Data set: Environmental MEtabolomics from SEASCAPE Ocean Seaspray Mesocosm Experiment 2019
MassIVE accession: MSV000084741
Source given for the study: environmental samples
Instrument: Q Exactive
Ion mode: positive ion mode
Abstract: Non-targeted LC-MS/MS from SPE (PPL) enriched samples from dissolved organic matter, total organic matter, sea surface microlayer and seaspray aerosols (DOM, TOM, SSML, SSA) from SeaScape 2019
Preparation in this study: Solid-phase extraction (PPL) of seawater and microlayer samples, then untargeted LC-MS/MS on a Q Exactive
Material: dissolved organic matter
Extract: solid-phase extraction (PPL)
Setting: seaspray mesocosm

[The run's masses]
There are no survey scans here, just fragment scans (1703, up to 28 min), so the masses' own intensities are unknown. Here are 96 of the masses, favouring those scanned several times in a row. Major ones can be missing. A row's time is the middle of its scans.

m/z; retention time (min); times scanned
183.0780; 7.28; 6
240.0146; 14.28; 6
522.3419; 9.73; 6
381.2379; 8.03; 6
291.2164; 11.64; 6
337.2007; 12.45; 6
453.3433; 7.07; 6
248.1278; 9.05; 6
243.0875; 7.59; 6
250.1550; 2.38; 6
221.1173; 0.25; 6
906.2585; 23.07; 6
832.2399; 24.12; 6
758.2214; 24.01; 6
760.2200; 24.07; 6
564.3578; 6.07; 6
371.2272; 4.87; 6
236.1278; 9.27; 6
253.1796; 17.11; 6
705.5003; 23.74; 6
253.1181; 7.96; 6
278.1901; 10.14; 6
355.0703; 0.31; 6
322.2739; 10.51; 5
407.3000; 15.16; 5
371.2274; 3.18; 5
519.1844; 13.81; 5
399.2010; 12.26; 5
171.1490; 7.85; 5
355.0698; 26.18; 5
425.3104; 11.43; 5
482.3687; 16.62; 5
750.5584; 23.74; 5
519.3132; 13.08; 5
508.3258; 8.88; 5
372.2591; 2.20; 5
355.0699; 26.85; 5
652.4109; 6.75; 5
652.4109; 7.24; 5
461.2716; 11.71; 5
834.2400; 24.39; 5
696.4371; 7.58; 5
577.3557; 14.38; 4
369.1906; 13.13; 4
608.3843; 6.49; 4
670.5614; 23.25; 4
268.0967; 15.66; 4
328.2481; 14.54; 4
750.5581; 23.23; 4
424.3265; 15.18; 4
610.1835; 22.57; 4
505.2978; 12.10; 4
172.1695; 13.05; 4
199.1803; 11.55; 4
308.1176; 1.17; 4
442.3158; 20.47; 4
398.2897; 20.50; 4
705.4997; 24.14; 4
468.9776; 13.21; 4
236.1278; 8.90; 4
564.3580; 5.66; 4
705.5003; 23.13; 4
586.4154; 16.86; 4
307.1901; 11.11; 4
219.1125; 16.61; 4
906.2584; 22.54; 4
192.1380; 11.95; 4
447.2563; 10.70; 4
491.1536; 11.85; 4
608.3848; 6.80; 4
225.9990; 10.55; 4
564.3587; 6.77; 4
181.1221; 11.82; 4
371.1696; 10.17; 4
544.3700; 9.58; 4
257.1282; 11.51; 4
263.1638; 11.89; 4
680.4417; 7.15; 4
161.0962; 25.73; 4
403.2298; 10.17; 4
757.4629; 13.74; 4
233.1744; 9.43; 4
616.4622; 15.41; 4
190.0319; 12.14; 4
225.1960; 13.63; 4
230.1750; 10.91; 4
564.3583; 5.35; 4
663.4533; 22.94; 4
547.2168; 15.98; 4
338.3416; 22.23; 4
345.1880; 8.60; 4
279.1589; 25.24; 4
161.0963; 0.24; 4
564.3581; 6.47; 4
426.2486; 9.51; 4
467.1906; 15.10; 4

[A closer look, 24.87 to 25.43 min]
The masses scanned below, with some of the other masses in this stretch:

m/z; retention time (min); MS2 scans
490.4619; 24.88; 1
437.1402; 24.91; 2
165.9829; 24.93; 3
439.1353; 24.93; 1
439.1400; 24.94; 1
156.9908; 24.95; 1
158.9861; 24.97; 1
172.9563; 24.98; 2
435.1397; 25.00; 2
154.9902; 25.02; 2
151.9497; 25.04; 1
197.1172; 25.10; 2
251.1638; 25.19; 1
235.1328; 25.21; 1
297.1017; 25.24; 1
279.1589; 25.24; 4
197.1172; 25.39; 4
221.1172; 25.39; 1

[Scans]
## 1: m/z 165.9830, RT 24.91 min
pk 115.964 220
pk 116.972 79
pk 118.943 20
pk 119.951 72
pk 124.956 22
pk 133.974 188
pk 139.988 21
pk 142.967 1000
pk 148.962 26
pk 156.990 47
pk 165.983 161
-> Likely inorganic or metal-containing ion.

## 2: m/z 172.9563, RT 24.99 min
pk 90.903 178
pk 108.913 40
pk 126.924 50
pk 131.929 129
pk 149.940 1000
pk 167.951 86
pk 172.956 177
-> Likely inorganic or metal-containing ion.

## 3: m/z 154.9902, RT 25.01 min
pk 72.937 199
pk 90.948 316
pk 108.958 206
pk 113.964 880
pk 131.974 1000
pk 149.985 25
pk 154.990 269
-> Likely inorganic or metal-containing ion.

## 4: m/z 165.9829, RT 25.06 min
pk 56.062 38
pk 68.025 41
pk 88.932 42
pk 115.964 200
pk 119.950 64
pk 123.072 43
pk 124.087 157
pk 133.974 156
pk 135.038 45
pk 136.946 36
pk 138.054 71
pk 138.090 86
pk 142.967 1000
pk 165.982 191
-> Likely inorganic or metal-containing ion.

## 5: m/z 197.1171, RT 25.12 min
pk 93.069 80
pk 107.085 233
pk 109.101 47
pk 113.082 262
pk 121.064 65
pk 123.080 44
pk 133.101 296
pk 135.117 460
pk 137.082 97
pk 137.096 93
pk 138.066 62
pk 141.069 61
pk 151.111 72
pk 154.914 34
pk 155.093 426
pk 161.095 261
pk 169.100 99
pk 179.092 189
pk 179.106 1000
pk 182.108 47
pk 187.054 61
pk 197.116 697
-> [M+H]+ of C11H16O3, probably Loliolide, CC1(C)CC(O)CC2(C)OC(=O)C=C12.
Chance of each structure for C11H16O3 [M+H]+:
Loliolide, CC1(C)CC(O)CC2(C)OC(=O)C=C12 (0.77)
none of these (0.23)
Peak assignments:
93.069 C7H9+
107.085 C8H11+
109.101 C8H13+
121.064 C8H9O+
123.080 C8H11O+
133.101 C10H13+
135.117 C10H15+
137.096 C9H13O+
151.111 C10H15O+
161.095 C11H13O+
179.106 C11H15O2+
197.116 C11H17O3+ (precursor)

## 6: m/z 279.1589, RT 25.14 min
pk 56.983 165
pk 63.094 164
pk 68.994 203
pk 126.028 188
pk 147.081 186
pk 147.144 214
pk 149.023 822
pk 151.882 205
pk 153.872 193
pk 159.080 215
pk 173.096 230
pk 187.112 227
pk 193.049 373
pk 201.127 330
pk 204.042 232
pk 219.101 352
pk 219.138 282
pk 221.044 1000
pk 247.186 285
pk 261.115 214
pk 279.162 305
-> Ion C16H23O4+, likely [M+H]+ of C16H22O4; structure open.

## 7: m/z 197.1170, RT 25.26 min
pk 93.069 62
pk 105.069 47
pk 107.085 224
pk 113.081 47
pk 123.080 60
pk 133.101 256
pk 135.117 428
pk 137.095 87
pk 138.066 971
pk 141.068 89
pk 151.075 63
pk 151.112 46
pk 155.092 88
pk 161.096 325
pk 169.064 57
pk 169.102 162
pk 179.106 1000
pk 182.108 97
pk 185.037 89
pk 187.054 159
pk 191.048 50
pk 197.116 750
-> Tentatively Loliolide, CC1(C)CC(O)CC2(C)OC(=O)C=C12 or a related isomer (C11H16O3, [M+H]+).
Chance of each structure for C11H16O3 [M+H]+:
Loliolide, CC1(C)CC(O)CC2(C)OC(=O)C=C12 (0.35)
Cancrolide B, CC=CCC1=C(CC(C)O)C(=O)OC1 (0.05)
4-hydroxy-4-methyl-2-(1-hexenyl)-2-butenolide, CCCCC=CC1=CC(C)(O)OC1=O (0.04)
none of these (0.56)
Peak assignments:
93.069 C7H9+
105.069 C8H9+
107.085 C8H11+
123.080 C8H11O+
133.101 C10H13+
135.117 C10H15+
151.075 C9H11O2+
151.112 C10H15O+
161.096 C11H13O+
179.106 C11H15O2+
197.116 C11H17O3+ (precursor)

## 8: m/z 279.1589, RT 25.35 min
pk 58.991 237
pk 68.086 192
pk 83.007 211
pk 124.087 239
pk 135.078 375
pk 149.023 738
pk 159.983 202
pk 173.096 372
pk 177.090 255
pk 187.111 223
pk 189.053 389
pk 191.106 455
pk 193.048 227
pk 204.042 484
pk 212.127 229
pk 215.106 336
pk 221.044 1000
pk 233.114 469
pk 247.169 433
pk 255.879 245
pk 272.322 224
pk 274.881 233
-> Ion C16H23O4+, likely [M+H]+ of C16H22O4; structure open.

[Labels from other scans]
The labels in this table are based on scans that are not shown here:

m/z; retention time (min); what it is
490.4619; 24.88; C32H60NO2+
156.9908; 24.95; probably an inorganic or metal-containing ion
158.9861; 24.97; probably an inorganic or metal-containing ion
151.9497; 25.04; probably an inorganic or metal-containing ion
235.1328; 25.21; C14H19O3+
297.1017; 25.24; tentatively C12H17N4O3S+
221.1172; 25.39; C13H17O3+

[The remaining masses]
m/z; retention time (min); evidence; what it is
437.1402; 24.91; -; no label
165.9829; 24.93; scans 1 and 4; probably an inorganic or metal-containing ion
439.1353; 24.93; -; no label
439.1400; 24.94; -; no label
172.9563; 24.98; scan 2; probably an inorganic or metal-containing ion
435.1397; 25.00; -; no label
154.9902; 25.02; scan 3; probably an inorganic or metal-containing ion
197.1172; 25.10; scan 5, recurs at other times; likely Loliolide, C11H16O3 [M+H]+ (perhaps background, or a peak's tail)
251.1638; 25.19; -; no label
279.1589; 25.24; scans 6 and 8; probably C16H22O4 [M+H]+
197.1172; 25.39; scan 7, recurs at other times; tentatively Loliolide or an isomer, C11H16O3 [M+H]+ (perhaps background, or a peak's tail)